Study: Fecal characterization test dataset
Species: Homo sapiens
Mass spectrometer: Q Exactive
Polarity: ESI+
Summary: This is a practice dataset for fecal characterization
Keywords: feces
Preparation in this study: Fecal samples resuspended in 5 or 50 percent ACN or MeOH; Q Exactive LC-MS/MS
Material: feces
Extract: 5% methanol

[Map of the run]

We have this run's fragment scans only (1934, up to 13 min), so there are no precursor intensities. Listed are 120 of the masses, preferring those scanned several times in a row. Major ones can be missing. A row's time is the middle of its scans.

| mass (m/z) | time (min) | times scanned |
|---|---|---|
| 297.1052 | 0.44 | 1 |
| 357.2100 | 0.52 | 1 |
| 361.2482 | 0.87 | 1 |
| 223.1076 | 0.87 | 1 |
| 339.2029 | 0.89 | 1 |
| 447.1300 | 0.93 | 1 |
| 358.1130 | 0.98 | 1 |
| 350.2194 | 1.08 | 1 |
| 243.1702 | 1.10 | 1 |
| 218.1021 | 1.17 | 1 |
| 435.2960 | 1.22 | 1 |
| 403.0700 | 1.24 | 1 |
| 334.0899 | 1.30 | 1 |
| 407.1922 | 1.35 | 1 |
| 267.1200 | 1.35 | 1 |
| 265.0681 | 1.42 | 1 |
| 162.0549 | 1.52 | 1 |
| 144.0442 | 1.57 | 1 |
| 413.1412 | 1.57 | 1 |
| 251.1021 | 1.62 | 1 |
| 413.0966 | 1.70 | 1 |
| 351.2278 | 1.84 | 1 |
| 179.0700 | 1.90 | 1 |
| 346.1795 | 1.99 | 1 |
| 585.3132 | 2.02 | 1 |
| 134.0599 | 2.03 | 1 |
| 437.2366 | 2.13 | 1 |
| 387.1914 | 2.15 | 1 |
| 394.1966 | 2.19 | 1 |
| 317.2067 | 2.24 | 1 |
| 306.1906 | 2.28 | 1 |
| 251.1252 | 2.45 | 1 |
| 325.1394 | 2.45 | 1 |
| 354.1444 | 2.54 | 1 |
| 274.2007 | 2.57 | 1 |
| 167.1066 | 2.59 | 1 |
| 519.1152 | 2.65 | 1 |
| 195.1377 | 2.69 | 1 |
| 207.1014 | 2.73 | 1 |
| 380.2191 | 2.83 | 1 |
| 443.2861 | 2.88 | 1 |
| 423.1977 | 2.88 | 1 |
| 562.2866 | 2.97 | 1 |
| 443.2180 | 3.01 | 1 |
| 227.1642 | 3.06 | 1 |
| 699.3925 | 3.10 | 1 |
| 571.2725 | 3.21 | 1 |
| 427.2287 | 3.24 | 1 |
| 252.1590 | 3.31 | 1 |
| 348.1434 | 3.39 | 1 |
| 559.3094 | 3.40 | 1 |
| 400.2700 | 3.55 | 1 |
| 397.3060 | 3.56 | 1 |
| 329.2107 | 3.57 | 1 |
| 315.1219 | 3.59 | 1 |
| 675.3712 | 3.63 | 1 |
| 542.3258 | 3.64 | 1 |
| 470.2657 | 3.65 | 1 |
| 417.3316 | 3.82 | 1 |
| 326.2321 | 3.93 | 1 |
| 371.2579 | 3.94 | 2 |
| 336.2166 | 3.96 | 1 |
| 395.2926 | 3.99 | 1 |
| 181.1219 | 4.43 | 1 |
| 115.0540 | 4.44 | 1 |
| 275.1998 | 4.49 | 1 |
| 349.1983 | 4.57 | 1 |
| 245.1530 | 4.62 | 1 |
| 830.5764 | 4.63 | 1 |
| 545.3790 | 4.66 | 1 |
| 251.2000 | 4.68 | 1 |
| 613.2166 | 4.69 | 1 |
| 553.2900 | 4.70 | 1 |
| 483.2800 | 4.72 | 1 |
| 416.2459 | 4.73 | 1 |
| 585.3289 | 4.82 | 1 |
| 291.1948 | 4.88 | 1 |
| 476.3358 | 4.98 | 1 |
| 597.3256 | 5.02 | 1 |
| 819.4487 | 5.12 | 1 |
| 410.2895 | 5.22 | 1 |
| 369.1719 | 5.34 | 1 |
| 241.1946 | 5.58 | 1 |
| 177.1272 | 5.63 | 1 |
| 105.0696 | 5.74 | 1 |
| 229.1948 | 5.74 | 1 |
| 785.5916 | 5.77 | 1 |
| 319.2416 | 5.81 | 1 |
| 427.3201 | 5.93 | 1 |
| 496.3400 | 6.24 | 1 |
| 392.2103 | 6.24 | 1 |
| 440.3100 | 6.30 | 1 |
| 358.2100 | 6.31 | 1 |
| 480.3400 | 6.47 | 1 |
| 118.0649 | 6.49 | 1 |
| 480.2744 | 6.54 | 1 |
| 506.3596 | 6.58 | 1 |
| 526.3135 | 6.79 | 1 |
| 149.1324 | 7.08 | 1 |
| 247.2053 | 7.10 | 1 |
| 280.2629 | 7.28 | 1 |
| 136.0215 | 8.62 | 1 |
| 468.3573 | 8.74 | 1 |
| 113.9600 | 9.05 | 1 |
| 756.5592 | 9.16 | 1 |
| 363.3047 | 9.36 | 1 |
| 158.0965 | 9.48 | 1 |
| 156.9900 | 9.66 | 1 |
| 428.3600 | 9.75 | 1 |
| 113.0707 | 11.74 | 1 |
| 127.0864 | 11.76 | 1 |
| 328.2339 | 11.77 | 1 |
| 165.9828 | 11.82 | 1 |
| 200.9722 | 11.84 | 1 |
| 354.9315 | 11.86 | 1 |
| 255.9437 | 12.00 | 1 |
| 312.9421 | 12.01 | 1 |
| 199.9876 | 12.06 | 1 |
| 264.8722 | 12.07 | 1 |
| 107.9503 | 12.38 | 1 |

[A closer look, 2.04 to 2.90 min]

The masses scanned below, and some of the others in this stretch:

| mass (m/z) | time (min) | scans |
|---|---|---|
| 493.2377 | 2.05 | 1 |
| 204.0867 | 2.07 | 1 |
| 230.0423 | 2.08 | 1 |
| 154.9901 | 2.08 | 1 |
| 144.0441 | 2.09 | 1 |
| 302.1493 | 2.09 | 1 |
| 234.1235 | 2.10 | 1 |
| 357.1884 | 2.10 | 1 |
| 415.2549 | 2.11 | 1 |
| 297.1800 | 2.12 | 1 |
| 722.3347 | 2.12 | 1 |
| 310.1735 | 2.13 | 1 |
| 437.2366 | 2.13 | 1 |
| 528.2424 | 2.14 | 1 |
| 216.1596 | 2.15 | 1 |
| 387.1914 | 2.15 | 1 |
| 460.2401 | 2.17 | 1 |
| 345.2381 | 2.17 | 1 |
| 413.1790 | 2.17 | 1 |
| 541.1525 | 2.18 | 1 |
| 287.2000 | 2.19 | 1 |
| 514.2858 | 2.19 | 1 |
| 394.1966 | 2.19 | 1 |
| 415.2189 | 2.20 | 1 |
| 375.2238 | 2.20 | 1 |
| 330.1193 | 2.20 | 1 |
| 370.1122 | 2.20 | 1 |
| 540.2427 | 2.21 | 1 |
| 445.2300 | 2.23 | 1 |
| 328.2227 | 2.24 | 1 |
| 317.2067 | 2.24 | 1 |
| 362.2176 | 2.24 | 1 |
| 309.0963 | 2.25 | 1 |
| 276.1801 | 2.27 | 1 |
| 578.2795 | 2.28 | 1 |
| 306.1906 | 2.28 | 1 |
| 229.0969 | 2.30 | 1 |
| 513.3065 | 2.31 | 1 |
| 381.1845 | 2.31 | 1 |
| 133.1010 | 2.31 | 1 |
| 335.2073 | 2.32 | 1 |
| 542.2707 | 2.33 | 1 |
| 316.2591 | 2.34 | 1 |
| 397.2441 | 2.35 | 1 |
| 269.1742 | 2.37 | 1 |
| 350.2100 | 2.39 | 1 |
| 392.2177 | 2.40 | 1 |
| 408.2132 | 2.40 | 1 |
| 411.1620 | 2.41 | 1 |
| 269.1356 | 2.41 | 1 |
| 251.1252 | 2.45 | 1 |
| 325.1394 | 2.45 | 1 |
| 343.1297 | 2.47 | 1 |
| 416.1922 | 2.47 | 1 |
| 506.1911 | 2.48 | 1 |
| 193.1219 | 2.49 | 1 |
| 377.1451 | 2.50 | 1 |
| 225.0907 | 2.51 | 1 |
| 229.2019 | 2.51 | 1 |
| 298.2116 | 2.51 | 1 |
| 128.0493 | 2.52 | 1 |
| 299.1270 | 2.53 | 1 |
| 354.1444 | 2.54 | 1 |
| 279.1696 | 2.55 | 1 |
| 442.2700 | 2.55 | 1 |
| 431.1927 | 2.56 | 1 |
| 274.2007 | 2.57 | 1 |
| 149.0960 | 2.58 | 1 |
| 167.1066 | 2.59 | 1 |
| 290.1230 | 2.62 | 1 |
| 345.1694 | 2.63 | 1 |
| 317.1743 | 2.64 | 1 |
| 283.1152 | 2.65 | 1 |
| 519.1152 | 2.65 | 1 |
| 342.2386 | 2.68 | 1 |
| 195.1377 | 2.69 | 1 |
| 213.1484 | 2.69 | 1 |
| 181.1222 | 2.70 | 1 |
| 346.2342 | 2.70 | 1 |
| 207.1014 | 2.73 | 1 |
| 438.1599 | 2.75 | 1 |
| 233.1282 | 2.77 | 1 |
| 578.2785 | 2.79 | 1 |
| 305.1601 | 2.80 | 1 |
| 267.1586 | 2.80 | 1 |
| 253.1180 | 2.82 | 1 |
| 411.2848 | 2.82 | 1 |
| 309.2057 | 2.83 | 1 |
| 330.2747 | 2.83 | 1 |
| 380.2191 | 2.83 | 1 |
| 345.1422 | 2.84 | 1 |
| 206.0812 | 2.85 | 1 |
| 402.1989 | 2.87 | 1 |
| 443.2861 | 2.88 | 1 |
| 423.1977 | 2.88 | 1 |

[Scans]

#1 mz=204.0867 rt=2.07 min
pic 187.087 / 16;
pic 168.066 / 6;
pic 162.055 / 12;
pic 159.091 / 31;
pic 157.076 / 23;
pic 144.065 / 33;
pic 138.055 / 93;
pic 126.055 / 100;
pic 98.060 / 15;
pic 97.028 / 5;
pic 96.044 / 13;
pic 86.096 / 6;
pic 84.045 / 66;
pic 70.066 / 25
Assigned product ions: 138.055 C7H8NO2+, 126.055 C6H8NO2+. Likely N-acetylglucosamine, CC(=O)NC1C(O)OC(CO)C(O)C1O or a close isomer (C8H15NO6, [M+H-H2O]+). Likely class: Organooxygen compounds.
Chance of each structure for C8H15NO6 [M+H-H2O]+: N-acetylglucosamine, CC(=O)NC1C(O)OC(CO)C(O)C1O: 0.44; N-Acetyl-D-Mannosamine, CC(=O)NC(C=O)C(O)C(O)C(O)CO: 0.05; something else: 0.51

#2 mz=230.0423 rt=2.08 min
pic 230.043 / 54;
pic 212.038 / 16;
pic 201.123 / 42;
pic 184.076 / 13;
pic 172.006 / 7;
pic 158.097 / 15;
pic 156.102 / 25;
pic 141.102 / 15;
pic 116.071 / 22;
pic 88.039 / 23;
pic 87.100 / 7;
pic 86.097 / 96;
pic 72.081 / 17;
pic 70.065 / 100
Ion formula C10H9NNaO4+; adduct and structure open. This ion alone may not settle the call. Some main peaks are unassigned, so the spectrum may be mixed.

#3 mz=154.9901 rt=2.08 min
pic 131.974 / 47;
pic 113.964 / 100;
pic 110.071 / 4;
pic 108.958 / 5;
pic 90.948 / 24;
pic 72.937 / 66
Reads as inorganic or metal-containing ion.

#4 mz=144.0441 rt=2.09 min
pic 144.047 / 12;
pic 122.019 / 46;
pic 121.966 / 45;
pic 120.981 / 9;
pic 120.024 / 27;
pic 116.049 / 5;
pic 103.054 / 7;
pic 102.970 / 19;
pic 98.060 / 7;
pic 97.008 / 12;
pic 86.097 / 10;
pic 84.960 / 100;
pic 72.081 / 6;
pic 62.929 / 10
Ion formula C9H6NO+; adduct and structure open. This ion alone may not settle the call. Some main peaks are unassigned, so the spectrum may be mixed.

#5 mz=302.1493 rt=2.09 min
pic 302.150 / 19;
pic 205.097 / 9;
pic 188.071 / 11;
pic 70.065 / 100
Fragment formulas: 188.071 C11H10NO2+, 70.065 C4H8N+. Tentatively prolyltryptophan, O=C(O)C(Cc1c[nH]c2ccccc12)NC(=O)C1CCCN1 or a related isomer (C16H19N3O3, [M+H]+). Likely class: Carboxylic acids and derivatives.

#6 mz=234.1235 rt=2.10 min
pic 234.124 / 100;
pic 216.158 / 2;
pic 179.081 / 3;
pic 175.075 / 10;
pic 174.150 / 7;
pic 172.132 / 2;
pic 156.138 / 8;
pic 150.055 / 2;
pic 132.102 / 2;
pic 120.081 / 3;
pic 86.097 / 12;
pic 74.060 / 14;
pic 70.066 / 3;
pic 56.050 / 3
Ion C12H16N3O2+, likely [M+H]+ of C12H15N3O2; structure open.

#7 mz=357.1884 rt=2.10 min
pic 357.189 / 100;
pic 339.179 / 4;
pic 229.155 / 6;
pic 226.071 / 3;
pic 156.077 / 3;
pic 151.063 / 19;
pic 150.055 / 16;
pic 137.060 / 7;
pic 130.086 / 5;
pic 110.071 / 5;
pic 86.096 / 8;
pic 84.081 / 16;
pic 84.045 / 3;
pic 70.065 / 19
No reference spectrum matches. No confident formula. Mass differences fit H2O to 339.179. By mass alone: 130.086 C6H12NO2+, 110.071 C5H8N3+, 86.096 C5H12N+, 84.081 C5H10N+, 70.065 C4H8N+. Commonly read as 110.071 (histidine immonium), 86.096 (leucine or isoleucine immonium), 84.081 (lysine or pipecolate immonium), though other structures fit.

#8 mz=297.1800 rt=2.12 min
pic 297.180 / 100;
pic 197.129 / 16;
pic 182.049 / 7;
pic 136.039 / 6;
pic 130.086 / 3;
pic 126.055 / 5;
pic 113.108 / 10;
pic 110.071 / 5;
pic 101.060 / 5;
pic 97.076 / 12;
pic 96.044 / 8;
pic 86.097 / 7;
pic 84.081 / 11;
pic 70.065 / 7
Best ion formula, uncertain: C15H25N2O4+. A better scan would help confirm this.

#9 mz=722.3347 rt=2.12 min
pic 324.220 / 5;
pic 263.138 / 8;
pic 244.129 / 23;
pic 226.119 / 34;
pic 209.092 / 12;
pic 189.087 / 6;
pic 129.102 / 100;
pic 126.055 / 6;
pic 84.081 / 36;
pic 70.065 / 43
Fragment formulas: 129.102 C6H13N2O+, 70.065 C4H8N+. Best ion formula, uncertain: C32H48N7O12+.

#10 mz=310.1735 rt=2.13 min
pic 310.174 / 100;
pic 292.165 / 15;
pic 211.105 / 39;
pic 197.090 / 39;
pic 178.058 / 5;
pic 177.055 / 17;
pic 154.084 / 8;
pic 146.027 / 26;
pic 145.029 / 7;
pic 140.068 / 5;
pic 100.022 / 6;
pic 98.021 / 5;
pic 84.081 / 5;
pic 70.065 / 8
Ion C13H25N3NaO4+, likely [M+Na]+ of C13H25N3O4; structure open. A better scan would help confirm this.

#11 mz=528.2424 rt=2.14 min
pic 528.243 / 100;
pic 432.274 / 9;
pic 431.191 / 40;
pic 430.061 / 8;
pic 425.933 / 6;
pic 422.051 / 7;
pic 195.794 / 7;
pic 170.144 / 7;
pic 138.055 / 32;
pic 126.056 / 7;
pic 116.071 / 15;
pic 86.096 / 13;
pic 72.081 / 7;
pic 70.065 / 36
Best ion formula, uncertain: C24H35N5NaO7+. A better scan would help confirm this.

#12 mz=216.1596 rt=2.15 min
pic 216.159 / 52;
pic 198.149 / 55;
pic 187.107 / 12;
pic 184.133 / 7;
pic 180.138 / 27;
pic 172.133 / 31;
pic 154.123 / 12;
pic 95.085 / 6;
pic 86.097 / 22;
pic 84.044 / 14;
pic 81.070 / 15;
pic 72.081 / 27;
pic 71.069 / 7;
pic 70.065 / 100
Best ion formula, uncertain: C11H22NO3+. A better scan would help confirm this.

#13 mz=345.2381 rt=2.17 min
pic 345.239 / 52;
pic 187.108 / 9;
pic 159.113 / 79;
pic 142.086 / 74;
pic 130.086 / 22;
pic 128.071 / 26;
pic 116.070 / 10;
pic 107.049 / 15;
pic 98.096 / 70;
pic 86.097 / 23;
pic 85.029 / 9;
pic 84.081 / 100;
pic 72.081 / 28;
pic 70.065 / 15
Best ion formula, uncertain: C17H33N2O5+. This spectrum alone may not be enough to confirm it.

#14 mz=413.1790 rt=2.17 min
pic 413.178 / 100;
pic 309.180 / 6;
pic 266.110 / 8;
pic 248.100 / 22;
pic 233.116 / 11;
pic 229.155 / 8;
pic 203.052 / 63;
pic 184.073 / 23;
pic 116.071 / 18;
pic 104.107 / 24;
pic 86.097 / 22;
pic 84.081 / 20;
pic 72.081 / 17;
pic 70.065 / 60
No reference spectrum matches. No confident formula. Mass differences fit C6H12O6 to 233.116. By mass alone: 116.071 C5H10NO2+, 104.107 C5H14NO+, 86.097 C5H12N+, 84.081 C5H10N+, 70.065 C4H8N+. Commonly read as 104.107 (choline), 84.081 (lysine or pipecolate immonium), 70.065 (proline immonium), though other structures fit.

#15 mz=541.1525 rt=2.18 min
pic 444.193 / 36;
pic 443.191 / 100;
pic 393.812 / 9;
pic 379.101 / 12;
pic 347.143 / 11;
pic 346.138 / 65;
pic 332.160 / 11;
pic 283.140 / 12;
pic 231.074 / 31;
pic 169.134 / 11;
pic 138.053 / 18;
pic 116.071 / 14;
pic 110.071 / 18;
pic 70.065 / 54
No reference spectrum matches. No confident formula. Mass differences fit C6H10O5 to 379.101. By mass alone: 169.134 C9H17N2O+, 116.071 C5H10NO2+, 110.071 C5H8N3+, 70.065 C4H8N+. Commonly read as 110.071 (histidine immonium), 70.065 (proline immonium), though other structures fit.

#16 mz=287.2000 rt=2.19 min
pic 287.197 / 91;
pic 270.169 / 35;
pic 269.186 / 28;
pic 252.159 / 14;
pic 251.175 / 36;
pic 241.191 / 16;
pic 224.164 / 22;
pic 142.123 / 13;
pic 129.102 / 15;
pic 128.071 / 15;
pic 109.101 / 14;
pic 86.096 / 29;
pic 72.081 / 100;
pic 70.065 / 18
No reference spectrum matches. No confident formula. By mass alone: 109.101 C8H13+, 86.096 C5H12N+, 72.081 C4H10N+, 70.065 C4H8N+. Commonly read as 86.096 (leucine or isoleucine immonium), 70.065 (proline immonium), though other structures fit.

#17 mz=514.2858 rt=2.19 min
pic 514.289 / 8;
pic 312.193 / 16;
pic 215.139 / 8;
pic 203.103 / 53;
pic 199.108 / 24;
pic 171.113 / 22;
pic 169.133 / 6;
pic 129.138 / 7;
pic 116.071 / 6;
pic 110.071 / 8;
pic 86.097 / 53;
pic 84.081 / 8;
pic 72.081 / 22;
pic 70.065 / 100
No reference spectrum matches. No confident formula. By mass alone: 171.113 C8H15N2O2+, 86.097 C5H12N+, 84.081 C5H10N+, 72.081 C4H10N+, 70.065 C4H8N+. Commonly read as 86.097 (leucine or isoleucine immonium), 70.065 (proline immonium), though other structures fit.

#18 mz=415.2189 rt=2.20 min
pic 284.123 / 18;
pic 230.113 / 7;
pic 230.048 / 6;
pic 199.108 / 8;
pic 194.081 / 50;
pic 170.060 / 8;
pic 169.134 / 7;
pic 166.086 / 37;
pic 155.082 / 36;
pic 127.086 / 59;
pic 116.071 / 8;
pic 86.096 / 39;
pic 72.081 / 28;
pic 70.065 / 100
Best ion formula, uncertain: C18H31N4O7+.

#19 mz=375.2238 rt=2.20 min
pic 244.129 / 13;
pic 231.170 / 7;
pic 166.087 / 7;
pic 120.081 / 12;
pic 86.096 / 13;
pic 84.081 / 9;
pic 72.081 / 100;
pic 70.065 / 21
Assigned ions: 244.129 C10H18N3O4+, 120.081 C8H10N+, 86.096 C5H12N+, 84.081 C5H10N+, 72.081 C4H10N+, 70.065 C4H8N+. Ion C16H31N4O6+, likely [M+H]+ of C16H30N4O6; structure open.

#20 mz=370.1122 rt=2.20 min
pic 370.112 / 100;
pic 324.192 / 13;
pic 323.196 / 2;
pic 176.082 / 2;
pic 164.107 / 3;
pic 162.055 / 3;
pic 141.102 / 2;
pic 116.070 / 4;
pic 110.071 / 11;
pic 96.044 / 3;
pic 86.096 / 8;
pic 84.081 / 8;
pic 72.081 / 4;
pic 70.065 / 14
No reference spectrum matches. No confident formula. By mass alone: 116.070 C5H10NO2+, 110.071 C5H8N3+, 86.096 C5H12N+, 84.081 C5H10N+, 70.065 C4H8N+. Commonly read as 110.071 (histidine immonium), 86.096 (leucine or isoleucine immonium), 84.081 (lysine or pipecolate immonium), though other structures fit.

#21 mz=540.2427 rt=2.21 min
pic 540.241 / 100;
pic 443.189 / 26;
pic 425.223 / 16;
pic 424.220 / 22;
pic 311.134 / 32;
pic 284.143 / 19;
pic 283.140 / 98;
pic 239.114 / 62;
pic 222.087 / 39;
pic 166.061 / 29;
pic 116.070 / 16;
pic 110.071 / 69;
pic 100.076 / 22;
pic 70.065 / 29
Fragment formulas: 283.140 C12H19N4O4+, 239.114 C10H15N4O3+, 110.071 C5H8N3+. Ion C25H35N5NaO7+, likely [M+Na]+ of C25H35N5O7; structure open.
Chance of each structure for C25H35N5O7 [M+Na]+: O=C1CCC(C(=O)N2CCCC2C(=O)N2CCCC2C(=O)N2CCCC2C(=O)N2CCCC2C(=O)O)N1 (in silico): 0.17; something else: 0.83

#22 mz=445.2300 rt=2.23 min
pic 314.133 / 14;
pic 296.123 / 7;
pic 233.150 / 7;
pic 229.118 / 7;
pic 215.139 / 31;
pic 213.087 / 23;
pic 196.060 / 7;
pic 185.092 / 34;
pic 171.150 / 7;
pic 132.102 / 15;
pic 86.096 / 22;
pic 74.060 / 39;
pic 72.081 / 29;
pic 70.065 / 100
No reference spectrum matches. Tentative formulas, best first: C17H38N2O9P+, score 0.11. By mass alone: 132.102 C6H14NO2+, 86.096 C5H12N+, 74.060 C3H8NO+, 72.081 C4H10N+, 70.065 C4H8N+. Commonly read as 86.096 (leucine or isoleucine immonium), 70.065 (proline immonium), though other structures fit.

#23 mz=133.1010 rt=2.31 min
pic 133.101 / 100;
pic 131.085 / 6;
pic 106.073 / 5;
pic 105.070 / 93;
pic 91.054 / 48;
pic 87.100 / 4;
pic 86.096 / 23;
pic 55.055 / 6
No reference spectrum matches. No confident formula. Mass differences fit C2H4 to 105.070, C3H6 to 91.054. By mass alone: 131.085 C10H11+, 105.070 C8H9+, 91.054 C7H7+, 55.055 C4H7+. Commonly read as 91.054 (benzyl or tropylium), though other structures fit.

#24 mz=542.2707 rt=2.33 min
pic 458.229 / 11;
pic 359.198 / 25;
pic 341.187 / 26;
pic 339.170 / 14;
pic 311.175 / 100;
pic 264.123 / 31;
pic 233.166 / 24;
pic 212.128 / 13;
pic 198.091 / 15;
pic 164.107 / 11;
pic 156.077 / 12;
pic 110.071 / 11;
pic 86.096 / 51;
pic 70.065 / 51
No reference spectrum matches. No confident formula. By mass alone: 164.107 C10H14NO+, 156.077 C6H10N3O2+, 110.071 C5H8N3+, 86.096 C5H12N+, 70.065 C4H8N+. Commonly read as 86.096 (leucine or isoleucine immonium), 70.065 (proline immonium), though other structures fit.

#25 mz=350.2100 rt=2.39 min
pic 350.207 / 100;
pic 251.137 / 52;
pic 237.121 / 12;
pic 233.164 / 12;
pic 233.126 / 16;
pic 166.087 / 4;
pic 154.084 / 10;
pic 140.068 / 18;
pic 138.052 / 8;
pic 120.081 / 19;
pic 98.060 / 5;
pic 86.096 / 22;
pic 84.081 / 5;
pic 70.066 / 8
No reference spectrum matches. No confident formula. By mass alone: 120.081 C8H10N+, 98.060 C5H8NO+, 86.096 C5H12N+, 84.081 C5H10N+, 70.066 C4H8N+. Commonly read as 120.081 (phenylalanine immonium), 86.096 (leucine or isoleucine immonium), 70.066 (proline immonium), though other structures fit.

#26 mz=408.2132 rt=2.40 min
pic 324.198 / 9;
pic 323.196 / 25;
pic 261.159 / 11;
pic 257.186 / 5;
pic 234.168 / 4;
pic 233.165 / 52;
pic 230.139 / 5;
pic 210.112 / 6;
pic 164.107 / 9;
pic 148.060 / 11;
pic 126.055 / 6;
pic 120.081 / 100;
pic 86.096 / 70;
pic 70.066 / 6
Assigned ions: 323.196 C17H27N2O4+, 261.159 C15H21N2O2+, 233.165 C14H21N2O+, 148.060 C5H10NO4+, 120.081 C8H10N+, 86.096 C5H12N+. Tentatively Leu-Phe-Glu, CC(C)CC(N)C(=O)NC(Cc1ccccc1)C(=O)NC(CCC(=O)O)C(=O)O or a related isomer (C20H29N3O6, [M+H]+). Likely class: Polypeptides.

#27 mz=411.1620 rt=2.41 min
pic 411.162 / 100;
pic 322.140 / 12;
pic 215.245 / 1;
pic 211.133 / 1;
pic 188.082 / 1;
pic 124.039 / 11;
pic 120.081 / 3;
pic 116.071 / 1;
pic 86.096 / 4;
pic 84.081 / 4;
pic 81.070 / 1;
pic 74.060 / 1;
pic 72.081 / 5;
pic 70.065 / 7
Best ion formula, uncertain: C16H23N6O7+. This ion alone may not settle the call.

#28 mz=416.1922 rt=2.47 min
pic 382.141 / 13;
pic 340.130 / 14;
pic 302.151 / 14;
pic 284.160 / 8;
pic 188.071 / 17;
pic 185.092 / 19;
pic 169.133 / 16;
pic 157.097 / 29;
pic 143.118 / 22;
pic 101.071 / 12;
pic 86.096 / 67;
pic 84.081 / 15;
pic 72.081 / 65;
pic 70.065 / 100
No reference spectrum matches. Tentative formulas, best first: C20H26N5O5+, score 0.53. If right, neutral C20H25N5O5, [M+H]+. Assuming C20H26N5O5+: fragments: 86.096 C5H12N+, 70.065 C4H8N+.

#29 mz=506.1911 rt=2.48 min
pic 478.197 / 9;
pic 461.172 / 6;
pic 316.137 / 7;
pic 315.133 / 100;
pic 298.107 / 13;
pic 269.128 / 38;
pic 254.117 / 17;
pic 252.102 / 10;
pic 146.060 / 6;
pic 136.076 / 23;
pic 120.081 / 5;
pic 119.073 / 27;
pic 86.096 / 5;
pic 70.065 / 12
Peaks explained: 315.133 C17H19N2O4+, 298.107 C17H16NO4+, 269.128 C16H17N2O2+, 254.117 C16H16NO2+, 136.076 C8H10NO+, 70.065 C4H8N+. Best ion formula, uncertain: C27H28N3O7+. Likely class: Carboxylic acids and derivatives.
Chance of each structure for C27H27N3O7 [M+H]+: NC1Cc2ccc(O)c(c2)Oc2ccc(cc2)CC(C(=O)O)NC(=O)C(Cc2ccc(O)cc2)NC1=O (in silico): 0.12; something else: 0.88

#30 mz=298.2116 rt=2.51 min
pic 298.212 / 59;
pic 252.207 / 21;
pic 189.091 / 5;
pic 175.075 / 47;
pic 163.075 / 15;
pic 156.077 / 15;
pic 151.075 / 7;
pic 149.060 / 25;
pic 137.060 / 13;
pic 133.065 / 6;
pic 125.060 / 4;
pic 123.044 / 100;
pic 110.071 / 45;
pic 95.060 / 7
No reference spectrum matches. No confident formula. Mass differences fit CH2O2 to 252.207. By mass alone: 156.077 C6H10N3O2+, 151.075 C9H11O2+, 123.044 C7H7O2+, 110.071 C5H8N3+, 95.060 C5H7N2+. Commonly read as 110.071 (histidine immonium), though other structures fit.

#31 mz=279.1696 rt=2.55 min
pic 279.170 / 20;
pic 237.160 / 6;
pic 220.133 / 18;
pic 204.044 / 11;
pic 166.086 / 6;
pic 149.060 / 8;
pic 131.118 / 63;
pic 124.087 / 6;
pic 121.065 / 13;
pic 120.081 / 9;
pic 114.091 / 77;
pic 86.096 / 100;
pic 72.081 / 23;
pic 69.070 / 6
Ion C15H23N2O3+, likely [M+H]+ of C15H22N2O3; structure open. Likely class: Carboxylic acids and derivatives. A better scan would help confirm this.

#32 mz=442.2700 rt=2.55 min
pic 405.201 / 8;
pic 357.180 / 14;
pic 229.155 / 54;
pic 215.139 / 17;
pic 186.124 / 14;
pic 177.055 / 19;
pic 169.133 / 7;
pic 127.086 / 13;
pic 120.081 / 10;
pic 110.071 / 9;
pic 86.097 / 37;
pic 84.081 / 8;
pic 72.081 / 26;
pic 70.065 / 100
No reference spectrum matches. Tentative formulas, best first: C25H36N3O4+, score 0.36. By mass alone: 127.086 C6H11N2O+, 120.081 C8H10N+, 86.097 C5H12N+, 72.081 C4H10N+, 70.065 C4H8N+. Commonly read as 86.097 (leucine or isoleucine immonium), 70.065 (proline immonium), though other structures fit.

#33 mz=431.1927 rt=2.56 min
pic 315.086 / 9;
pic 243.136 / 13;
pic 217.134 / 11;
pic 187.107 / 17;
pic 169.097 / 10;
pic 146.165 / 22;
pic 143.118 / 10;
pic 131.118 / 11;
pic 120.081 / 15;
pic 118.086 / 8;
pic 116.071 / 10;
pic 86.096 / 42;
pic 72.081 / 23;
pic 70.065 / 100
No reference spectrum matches. Tentative formulas, best first: C21H27N4O6+, score 0.17. By mass alone: 146.165 C7H20N3+, 120.081 C8H10N+, 86.096 C5H12N+, 72.081 C4H10N+, 70.065 C4H8N+. Commonly read as 120.081 (phenylalanine immonium), 86.096 (leucine or isoleucine immonium), 70.065 (proline immonium), though other structures fit.

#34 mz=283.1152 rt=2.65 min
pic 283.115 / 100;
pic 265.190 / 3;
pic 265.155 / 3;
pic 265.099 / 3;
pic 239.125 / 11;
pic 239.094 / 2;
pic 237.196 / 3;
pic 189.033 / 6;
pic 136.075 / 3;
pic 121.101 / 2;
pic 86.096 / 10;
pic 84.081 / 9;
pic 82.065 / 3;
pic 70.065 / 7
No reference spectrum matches. No confident formula. Mass differences fit CO2 to 239.125. By mass alone: 121.101 C9H13+, 86.096 C5H12N+, 84.081 C5H10N+, 82.065 C5H8N+, 70.065 C4H8N+. Commonly read as 86.096 (leucine or isoleucine immonium), 84.081 (lysine or pipecolate immonium), 70.065 (proline immonium), though other structures fit.

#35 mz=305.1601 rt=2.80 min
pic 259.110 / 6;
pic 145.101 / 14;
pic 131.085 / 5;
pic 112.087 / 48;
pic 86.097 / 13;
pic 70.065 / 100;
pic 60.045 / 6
Fragments: 112.087 C5H10N3+, 70.065 C4H8N+. Best ion formula, uncertain: C15H21N4O3+.
Chance of each structure for C15H20N4O3 [M+H]+: COc1cc(C=CC(=O)NC2CCCN2C(=N)N)ccc1O (in silico): 0.13; something else: 0.87

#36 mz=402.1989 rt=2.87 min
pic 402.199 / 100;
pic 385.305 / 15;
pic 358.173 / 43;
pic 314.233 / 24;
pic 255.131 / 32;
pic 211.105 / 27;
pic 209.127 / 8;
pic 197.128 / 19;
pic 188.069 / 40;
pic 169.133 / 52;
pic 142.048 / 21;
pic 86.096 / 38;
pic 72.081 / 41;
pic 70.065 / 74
Ion C19H29N3NaO5+, likely [M+Na]+ of C19H29N3O5; structure open. A better scan would help confirm this.
Chance of each structure for C19H29N3O5 [M+Na]+: Thr-Ile-Phe, CCC(C)C(NC(=O)C(N)C(C)O)C(=O)NC(Cc1ccccc1)C(=O)O: 0.10; something else: 0.90

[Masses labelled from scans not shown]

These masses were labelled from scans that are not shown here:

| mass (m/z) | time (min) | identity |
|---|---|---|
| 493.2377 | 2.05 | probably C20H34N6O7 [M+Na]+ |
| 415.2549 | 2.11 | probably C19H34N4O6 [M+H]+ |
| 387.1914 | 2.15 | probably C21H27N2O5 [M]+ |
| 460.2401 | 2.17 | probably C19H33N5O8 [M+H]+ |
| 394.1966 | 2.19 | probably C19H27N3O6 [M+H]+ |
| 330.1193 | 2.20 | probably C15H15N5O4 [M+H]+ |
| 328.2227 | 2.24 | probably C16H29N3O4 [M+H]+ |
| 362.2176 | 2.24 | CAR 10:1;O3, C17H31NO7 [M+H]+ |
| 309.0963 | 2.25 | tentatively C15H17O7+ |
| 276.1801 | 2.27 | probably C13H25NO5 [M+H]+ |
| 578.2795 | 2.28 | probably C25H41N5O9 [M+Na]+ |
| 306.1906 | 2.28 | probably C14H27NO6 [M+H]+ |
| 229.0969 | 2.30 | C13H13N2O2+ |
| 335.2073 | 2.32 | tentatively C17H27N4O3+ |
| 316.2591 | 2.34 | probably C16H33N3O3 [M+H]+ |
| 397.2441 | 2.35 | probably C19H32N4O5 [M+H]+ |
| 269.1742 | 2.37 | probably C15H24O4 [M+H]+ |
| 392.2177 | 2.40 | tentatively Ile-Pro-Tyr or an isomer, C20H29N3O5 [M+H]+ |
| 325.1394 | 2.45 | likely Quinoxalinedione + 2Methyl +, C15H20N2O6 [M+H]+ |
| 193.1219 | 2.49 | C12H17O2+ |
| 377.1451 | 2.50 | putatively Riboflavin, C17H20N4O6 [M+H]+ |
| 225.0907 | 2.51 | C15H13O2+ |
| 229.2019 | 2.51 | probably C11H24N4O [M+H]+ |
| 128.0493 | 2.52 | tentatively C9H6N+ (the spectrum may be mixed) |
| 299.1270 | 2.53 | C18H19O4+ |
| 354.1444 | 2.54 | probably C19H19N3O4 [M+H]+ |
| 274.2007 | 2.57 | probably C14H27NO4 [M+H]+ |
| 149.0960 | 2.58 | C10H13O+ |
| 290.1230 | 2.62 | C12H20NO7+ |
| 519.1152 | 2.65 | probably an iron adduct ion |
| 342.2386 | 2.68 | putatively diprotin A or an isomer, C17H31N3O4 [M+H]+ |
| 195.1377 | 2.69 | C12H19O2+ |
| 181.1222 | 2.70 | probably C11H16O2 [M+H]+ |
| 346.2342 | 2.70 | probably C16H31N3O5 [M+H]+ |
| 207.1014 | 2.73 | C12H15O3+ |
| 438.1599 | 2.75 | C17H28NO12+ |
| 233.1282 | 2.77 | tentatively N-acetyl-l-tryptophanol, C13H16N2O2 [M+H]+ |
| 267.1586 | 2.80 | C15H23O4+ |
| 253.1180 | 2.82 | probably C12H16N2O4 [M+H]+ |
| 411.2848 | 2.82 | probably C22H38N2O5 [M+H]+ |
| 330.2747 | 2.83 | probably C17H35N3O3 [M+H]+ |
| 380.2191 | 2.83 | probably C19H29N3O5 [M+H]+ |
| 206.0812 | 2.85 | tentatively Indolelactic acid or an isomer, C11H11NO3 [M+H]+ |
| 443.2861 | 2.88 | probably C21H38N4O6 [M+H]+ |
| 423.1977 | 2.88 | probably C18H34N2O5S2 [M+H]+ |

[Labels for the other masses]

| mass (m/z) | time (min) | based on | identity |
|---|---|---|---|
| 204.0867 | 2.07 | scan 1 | likely N-acetylglucosamine or an isomer, C8H15NO6 [M+H-H2O]+ |
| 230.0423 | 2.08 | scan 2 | probably C10H9NNaO4+ (the spectrum may be mixed) |
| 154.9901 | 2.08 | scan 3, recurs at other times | probably an inorganic or metal-containing ion (perhaps background, or a peak's tail) |
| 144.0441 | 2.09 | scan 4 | probably C9H6NO+ (the spectrum may be mixed) |
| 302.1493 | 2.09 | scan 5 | tentatively prolyltryptophan or an isomer, C16H19N3O3 [M+H]+ |
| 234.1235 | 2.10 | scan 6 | probably C12H15N3O2 [M+H]+ |
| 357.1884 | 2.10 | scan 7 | unknown |
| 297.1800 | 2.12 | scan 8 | tentatively C15H25N2O4+ |
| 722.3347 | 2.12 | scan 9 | tentatively C32H48N7O12+ |
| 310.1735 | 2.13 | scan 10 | probably C13H25N3O4 [M+Na]+ |
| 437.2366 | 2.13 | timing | probably [M+Na]+ of the molecule that gives 415.2549 (C19H34N4O6) |
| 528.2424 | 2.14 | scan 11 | tentatively C24H35N5NaO7+ |
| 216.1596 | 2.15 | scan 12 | tentatively C11H22NO3+ |
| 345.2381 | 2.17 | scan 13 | tentatively C17H33N2O5+ |
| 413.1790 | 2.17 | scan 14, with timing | probably [M+K]+ of the molecule that gives 375.2238 (C16H30N4O6) |
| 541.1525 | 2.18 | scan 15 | unknown |
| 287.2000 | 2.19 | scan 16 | unknown |
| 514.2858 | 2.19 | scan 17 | unknown |
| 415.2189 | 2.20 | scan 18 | tentatively C18H31N4O7+ |
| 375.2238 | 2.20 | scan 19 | probably C16H30N4O6 [M+H]+ |
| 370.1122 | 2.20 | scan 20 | unknown |
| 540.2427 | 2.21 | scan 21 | probably C25H35N5O7 [M+Na]+ |
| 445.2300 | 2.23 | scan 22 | unknown |
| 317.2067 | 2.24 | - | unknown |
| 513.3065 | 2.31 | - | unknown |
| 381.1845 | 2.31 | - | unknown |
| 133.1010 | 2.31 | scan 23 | unknown |
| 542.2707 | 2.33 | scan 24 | unknown |
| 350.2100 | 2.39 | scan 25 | unknown |
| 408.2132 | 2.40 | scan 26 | tentatively Leu-Phe-Glu or an isomer, C20H29N3O6 [M+H]+ |
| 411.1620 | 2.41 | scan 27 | tentatively C16H23N6O7+ |
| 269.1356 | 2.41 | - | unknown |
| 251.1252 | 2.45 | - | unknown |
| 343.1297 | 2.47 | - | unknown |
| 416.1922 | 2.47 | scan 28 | unknown |
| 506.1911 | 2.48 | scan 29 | tentatively C27H28N3O7+ |
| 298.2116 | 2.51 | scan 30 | unknown |
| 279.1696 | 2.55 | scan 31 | probably C15H22N2O3 [M+H]+ |
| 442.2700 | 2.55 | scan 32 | unknown |
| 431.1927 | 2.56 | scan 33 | unknown |
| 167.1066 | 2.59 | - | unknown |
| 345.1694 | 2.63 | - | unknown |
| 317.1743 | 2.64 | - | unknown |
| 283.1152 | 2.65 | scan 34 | unknown |
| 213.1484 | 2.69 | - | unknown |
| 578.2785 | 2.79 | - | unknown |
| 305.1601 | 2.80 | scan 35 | tentatively C15H21N4O3+ |
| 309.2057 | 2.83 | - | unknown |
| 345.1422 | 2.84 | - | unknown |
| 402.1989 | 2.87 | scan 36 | probably C19H29N3O5 [M+Na]+ |

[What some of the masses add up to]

- At 2.11 min, 2 masses probably come from one molecule, C19H34N4O6: 415.2549 [M+H]+ and 437.2366 [M+Na]+.
- At 2.20 min, 2 masses probably come from one molecule, C16H30N4O6: 375.2238 [M+H]+ and 413.1790 [M+K]+.